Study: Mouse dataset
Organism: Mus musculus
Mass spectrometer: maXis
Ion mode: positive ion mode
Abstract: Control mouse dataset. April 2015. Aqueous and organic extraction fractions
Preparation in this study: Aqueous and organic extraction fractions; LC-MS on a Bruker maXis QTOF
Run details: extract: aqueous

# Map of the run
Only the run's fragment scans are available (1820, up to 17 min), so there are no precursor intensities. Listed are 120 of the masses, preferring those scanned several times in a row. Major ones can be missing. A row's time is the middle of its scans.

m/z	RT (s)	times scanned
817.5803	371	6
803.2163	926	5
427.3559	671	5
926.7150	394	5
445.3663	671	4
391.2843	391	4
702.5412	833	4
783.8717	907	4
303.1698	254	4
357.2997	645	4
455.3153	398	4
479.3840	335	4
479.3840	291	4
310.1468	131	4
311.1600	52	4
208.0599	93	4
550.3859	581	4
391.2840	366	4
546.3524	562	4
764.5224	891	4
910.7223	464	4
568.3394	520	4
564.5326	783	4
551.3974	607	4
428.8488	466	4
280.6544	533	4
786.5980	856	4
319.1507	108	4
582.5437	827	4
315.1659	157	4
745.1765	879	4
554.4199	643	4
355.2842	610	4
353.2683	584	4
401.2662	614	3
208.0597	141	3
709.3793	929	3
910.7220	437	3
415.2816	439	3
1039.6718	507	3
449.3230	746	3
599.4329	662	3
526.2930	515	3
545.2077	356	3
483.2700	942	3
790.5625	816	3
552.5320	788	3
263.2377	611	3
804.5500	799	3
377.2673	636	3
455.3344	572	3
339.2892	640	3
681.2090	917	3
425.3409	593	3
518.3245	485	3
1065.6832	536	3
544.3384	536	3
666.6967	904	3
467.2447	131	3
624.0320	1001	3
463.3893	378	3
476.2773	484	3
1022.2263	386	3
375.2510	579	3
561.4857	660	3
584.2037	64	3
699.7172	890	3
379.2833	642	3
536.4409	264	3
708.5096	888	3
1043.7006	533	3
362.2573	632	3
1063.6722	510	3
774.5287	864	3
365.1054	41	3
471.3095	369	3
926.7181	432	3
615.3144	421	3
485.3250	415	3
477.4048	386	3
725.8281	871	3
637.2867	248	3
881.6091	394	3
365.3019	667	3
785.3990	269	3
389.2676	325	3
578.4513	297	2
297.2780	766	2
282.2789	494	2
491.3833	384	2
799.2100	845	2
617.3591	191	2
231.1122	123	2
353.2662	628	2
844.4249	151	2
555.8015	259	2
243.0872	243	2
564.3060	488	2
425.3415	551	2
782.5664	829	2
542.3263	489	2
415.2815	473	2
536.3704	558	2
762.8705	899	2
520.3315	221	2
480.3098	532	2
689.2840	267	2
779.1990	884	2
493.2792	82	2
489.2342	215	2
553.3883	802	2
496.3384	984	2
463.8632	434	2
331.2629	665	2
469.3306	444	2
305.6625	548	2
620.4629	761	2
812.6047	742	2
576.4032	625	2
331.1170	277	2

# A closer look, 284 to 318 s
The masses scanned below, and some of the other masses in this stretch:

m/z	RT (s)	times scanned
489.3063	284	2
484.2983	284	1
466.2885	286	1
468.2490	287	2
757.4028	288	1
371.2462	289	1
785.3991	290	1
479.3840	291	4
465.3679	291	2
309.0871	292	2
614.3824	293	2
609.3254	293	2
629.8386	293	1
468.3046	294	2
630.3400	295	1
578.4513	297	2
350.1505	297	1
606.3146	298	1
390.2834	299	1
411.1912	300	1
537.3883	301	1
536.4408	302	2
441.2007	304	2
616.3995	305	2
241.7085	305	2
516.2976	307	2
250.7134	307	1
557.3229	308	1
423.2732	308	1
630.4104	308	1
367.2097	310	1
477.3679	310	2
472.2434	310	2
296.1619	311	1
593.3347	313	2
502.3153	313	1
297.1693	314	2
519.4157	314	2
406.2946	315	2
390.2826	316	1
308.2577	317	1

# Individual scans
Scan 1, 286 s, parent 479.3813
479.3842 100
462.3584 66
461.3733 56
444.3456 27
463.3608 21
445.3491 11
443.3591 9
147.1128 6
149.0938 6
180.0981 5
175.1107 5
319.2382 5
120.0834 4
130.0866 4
C28H51N2O4+; most likely C28H50N2O4 as [M+H]+. No structure assigned. Confidence 0.94.
Structure candidates for C28H50N2O4 [M+H]+, most likely first: 0.18 CC(CCC(=O)NCCCCN)C1CCC2C3C(O)C(O)C4CC(O)CCC4(C)C3CCC12C (in silico) | 0.82 other

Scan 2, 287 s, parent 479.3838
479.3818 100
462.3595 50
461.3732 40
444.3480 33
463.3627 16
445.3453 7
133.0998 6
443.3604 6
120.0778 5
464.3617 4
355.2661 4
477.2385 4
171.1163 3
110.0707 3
Neutral losses: H2O to 461.3732, 2 H2O to 443.3604. Ion formula probably C28H51N2O4+. Confidence 0.56.

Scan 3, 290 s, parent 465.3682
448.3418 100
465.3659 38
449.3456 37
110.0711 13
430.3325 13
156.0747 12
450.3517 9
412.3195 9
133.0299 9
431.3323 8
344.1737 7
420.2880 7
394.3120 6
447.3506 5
Neutral losses: NH3 to 448.3418. Ion formula probably C27H49N2O4+. Confidence 0.59.

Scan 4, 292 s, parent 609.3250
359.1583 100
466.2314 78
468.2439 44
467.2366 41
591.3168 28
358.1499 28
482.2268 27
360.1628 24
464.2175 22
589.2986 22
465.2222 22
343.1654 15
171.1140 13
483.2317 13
C33H45N4O7+; most likely C33H44N4O7 as [M+H]+. No structure assigned. This scan alone may not settle the call. Confidence 0.91.

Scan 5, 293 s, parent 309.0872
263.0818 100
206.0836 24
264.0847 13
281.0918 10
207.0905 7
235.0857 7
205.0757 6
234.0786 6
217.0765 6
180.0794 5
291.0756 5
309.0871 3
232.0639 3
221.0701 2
Neutral losses: CH2O2 to 263.0818. [M+H]+ of C17H12N2O4, probably Flazin, O=C(O)c1cc2c([nH]c3ccccc32)c(-c2ccc(CO)o2)n1. Confidence 0.81.
Structure candidates for C17H12N2O4 [M+H]+, most likely first: 0.81 Flazin, O=C(O)c1cc2c([nH]c3ccccc32)c(-c2ccc(CO)o2)n1 | 0.19 other

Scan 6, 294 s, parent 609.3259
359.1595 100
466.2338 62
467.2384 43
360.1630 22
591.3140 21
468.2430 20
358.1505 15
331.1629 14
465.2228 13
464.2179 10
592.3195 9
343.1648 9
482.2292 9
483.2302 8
C33H45N4O7+; most likely C33H44N4O7 as [M+H]+. No structure assigned. Confidence 0.97.

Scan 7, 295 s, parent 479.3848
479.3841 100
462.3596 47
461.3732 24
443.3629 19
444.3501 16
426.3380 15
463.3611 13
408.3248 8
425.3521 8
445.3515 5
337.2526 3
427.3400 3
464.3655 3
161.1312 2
Neutral losses: H2O to 461.3732, 2 H2O to 443.3629, 3 H2O to 425.3521. C28H51N2O4+; most likely C28H50N2O4 as [M+H]+. No structure assigned.

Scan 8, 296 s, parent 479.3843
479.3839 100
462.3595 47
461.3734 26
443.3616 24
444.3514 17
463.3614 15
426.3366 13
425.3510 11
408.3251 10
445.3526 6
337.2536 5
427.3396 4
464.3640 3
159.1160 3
Neutral losses: H2O to 461.3734, 2 H2O to 443.3616, 3 H2O to 425.3510. C28H51N2O4+; most likely C28H50N2O4 as [M+H]+. No structure assigned. Confidence 0.98.
Structure candidates for C28H50N2O4 [M+H]+, most likely first: 0.18 CC(CCC(=O)NCCCCN)C1CCC2C3C(O)C(O)C4CC(O)CCC4(C)C3CCC12C (in silico) | 0.82 other

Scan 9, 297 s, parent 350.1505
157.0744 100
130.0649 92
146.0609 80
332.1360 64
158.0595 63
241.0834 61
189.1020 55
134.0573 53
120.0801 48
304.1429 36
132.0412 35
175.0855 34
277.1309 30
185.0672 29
Neutral losses: CH2O2 to 304.1429. Likely O=C1NC(Cc2ccccc2)C(=O)N2C1CC1(O)c3ccccc3NC21 or a close isomer (C20H19N3O3, [M+H]+). Confidence 0.70.

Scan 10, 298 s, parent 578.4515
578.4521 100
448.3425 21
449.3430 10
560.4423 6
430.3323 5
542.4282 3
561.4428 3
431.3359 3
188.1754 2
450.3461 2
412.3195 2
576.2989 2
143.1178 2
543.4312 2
Neutral losses: 2 H2O to 542.4282. Tentatively CC(=O)NCCCCNCCCNC(=O)CCC(C)C1CCC2C3C(O)C(O)C4CC(O)CCC4(C)C3CCC12C (C33H59N3O5, [M+H]+). Confidence 0.56. Likely class: Steroids and steroid derivatives.
Structure candidates for C33H59N3O5 [M+H]+, most likely first: 0.56 CC(=O)NCCCCNCCCNC(=O)CCC(C)C1CCC2C3C(O)C(O)C4CC(O)CCC4(C)C3CCC12C | 0.05 N-acetyl-spermidine-CA, CC(=O)NCCCCNCCCNC(=O)CCC(C)C1CCC2C3C(O)CC4CC(O)CCC4(C)C3CC(O)C12C | 0.03 CC(=O)NCCCNCCCCNC(=O)CCC(C)C1CCC2C3C(O)CC4CC(O)CCC4(C)C3CC(O)C12C (in silico) | 0.36 other

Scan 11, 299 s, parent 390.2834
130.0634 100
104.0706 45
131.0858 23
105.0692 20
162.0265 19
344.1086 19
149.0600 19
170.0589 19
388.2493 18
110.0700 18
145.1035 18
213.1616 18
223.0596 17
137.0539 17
Fragments with one fitting formula: 131.0858 C10H11+, 110.0700 C5H8N3+, 105.0692 C8H9+, 104.0706 C4H10NO2+. Possible markers: 110.0700 (histidine immonium). Formula: undetermined. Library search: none.

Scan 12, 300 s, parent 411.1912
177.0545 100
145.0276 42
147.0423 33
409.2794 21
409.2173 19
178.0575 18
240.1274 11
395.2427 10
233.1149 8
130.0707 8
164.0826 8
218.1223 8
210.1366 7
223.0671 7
C23H27N2O5+; most likely C23H26N2O5 as [M+H]+. No structure assigned. Confidence 0.79.
Structure candidates for C23H26N2O5 [M+H]+, most likely first: 0.16 COc1cc(C=CC(=O)NCCCCNC(=O)C=Cc2ccc(O)cc2)ccc1O | 0.04 Coumaroyl feruloylputrescine, COc1cc(C=CC(=O)N(CCCCN)C(=O)C=Cc2ccc(O)cc2)ccc1O | 0.80 other

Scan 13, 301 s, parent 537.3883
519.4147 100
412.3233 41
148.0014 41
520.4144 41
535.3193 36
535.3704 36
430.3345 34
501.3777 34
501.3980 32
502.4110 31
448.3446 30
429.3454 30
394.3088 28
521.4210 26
Formula: undetermined. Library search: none.

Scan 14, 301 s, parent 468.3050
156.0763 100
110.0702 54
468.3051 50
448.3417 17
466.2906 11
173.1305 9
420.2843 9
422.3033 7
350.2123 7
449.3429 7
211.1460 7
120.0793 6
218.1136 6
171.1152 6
Fragments with one fitting formula: 110.0702 C5H8N3+. Possible markers: 110.0702 (histidine immonium). Formula candidates: C24H42N3O6+, score 0.24. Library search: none.

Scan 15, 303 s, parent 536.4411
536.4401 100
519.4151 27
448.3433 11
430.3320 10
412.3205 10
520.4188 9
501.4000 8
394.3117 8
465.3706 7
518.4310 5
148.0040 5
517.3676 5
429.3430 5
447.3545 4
Neutral losses: NH3 to 519.4151, H2O to 518.4310. C31H58N3O4+; most likely C31H57N3O4 as [M+H]+. No structure assigned.

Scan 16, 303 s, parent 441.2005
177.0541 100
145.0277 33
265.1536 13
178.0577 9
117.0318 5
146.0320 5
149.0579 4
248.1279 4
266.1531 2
Formula C24H28N2O6, ion [M+H]+. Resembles Diferuloyl putrescine (COc1cc(C=CC(=O)NCCCCNC(=O)C=Cc2ccc(O)c(OC)c2)ccc1O) but not peak for peak; possibly an isomer.

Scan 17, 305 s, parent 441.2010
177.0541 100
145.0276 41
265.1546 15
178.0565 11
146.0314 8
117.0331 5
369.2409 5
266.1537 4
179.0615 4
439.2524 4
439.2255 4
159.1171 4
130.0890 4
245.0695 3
[M+H]+ of C24H28N2O6, probably Diferuloyl putrescine, COc1cc(C=CC(=O)NCCCCNC(=O)C=Cc2ccc(O)c(OC)c2)ccc1O. Confidence 0.79.
Structure candidates for C24H28N2O6 [M+H]+, most likely first: 0.79 Diferuloyl putrescine, COc1cc(C=CC(=O)NCCCCNC(=O)C=Cc2ccc(O)c(OC)c2)ccc1O | 0.21 other

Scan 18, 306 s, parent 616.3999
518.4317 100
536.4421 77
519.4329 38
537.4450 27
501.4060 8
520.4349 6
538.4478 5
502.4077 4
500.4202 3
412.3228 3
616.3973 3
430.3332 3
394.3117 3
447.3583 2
Neutral losses: SO3 to 536.4421. C31H58N3O7S+; most likely C31H57N3O7S as [M+H]+. No structure assigned. Confidence 0.87.
Structure candidates for C31H57N3O7S [M+H]+, most likely first: 0.07 CC(CCC(=O)NCCCCNCCCN)C1CCC2C3C(O)CC4CC(OS(=O)(=O)O)CCC4(C)C3CC(O)C12C (in silico) | 0.07 CC(CCC(=O)NCCCNCCCCN)C1CCC2C3C(O)CC4CC(OS(=O)(=O)O)CCC4(C)C3CC(O)C12C (in silico) | 0.86 other

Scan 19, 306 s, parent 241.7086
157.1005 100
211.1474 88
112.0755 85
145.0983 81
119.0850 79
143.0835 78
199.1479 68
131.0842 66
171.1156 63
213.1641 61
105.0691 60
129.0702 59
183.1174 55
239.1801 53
Formula: undetermined. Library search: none.

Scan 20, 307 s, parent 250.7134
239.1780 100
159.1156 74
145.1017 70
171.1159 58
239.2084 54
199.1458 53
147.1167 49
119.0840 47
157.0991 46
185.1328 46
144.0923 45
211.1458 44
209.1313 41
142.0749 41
Formula: undetermined. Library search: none.

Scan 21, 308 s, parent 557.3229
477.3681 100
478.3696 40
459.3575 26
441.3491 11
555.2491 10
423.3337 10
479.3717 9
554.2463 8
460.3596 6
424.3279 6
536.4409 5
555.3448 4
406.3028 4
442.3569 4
Ion formula probably C28H49N2O7S+. Confidence 0.66.

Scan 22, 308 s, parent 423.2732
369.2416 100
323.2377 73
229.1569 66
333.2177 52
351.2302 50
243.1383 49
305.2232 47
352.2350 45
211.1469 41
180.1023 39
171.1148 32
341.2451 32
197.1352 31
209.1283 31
Neutral losses: 3 H2O to 369.2416. C24H39O6+; most likely C24H38O6 as [M+H]+. No structure assigned.

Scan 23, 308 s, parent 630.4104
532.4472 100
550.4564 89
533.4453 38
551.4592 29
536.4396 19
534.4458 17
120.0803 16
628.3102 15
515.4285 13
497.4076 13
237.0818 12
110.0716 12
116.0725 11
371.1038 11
Fragments with one fitting formula: 120.0803 C8H10N+. Possible markers: 120.0803 (phenylalanine immonium). Formula: undetermined. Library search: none.

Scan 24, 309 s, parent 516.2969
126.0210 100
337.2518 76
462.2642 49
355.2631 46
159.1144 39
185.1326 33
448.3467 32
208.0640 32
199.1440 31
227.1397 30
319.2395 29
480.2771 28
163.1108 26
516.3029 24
C26H46NO7S+; most likely C26H45NO7S as [M+H]+. No structure assigned. Confidence 0.94.

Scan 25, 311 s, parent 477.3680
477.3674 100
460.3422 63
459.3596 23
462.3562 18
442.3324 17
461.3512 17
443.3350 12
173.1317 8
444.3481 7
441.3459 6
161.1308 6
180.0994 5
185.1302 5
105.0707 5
Ion formula probably C28H49N2O4+. Confidence 0.56.

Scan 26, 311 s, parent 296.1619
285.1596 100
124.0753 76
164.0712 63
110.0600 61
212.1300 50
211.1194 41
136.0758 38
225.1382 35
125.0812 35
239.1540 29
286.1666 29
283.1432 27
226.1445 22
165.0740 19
Fragments with one fitting formula: 136.0758 C8H10NO+, 110.0600 C6H8NO+. Possible markers: 136.0758 (tyrosine immonium). Formula: undetermined. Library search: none.

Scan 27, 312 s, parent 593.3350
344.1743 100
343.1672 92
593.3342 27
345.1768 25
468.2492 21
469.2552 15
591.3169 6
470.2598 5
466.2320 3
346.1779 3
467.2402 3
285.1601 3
C33H45N4O6+; most likely C33H44N4O6 as [M+H]+. No structure assigned. Confidence 0.73.
Structure candidates for C33H44N4O6 [M+H]+, most likely first: 0.16 CCC1=C(C)C(Cc2[nH]c(C=C3N=C(CC4NC(=O)C(C)C4CC)C(C)=C3CCC(=O)O)c(CCC(=O)O)c2C)NC1=O (in silico) | 0.84 other

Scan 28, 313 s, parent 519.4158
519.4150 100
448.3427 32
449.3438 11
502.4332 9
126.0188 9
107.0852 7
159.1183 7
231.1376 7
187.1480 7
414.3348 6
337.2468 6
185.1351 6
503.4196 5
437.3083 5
Fragments with one fitting formula: 126.0188 C5H4NO3+, 107.0852 C8H11+. Formula: undetermined. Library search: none.

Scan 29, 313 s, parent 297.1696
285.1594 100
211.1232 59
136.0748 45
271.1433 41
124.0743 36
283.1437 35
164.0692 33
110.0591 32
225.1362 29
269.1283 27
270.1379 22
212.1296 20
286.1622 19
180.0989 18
Formula: undetermined. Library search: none.

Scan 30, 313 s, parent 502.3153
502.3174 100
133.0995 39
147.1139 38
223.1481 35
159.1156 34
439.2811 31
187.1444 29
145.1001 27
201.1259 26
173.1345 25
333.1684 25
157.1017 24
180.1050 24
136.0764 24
Ion formula probably C29H44NO6+.

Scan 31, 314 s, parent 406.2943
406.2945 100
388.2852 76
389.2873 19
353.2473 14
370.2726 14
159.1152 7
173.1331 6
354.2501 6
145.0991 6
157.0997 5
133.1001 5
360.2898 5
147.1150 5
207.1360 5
The ion is C24H40NO4+. Confidence 1.00. Likely class: Steroids and steroid derivatives.

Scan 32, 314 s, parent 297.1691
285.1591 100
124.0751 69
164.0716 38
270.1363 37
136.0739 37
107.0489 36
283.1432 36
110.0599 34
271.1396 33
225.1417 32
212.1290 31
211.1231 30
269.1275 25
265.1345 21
Fragments with one fitting formula: 110.0599 C6H8NO+, 107.0489 C7H7O+. Formula: undetermined. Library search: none.

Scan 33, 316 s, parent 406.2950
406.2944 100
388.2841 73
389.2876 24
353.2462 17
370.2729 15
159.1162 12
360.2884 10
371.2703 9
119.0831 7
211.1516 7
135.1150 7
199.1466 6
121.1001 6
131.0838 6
Neutral losses: H2O to 388.2841, 2 H2O to 370.2729, CH2O2 to 360.2884. Fragments with one fitting formula: 159.1162 C12H15+, 121.1001 C9H13+. Formula: undetermined. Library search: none.

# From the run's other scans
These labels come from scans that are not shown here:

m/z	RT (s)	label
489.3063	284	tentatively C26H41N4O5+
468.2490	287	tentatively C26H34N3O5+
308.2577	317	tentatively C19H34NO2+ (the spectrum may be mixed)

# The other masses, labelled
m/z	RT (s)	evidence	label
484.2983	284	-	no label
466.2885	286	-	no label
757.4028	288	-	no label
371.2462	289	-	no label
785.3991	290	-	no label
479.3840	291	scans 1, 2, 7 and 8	probably C28H50N2O4 [M+H]+
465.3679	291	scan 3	tentatively C27H49N2O4+
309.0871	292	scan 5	likely Flazin, C17H12N2O4 [M+H]+
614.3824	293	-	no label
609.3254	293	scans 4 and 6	probably C33H44N4O7 [M+H]+
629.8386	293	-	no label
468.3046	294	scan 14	no label
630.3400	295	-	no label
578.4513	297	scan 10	tentatively CC(=O)NCCCCNCCCNC(=O)CCC(C)C1CCC2C3C(O)C(O)C4CC(O)CCC4(C)C3CCC12C, C33H59N3O5 [M+H]+
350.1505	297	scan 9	likely O=C1NC(Cc2ccccc2)C(=O)N2C1CC1(O)c3ccccc3NC21 or an isomer, C20H19N3O3 [M+H]+
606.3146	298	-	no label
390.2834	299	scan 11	no label
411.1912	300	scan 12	probably C23H26N2O5 [M+H]+
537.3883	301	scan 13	no label
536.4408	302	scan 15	probably C31H57N3O4 [M+H]+
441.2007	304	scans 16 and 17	likely Diferuloyl putrescine, C24H28N2O6 [M+H]+
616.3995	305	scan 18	probably C31H57N3O7S [M+H]+
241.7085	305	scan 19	no label
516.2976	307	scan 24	probably C26H45NO7S [M+H]+
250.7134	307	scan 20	no label
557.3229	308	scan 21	tentatively C28H49N2O7S+
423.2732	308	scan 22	probably C24H38O6 [M+H]+
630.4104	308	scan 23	no label
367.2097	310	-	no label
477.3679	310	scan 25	tentatively C28H49N2O4+
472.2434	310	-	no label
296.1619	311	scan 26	no label
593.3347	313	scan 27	probably C33H44N4O6 [M+H]+
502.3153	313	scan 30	tentatively C29H44NO6+
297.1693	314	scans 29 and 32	no label
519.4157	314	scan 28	no label
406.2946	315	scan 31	C24H40NO4+
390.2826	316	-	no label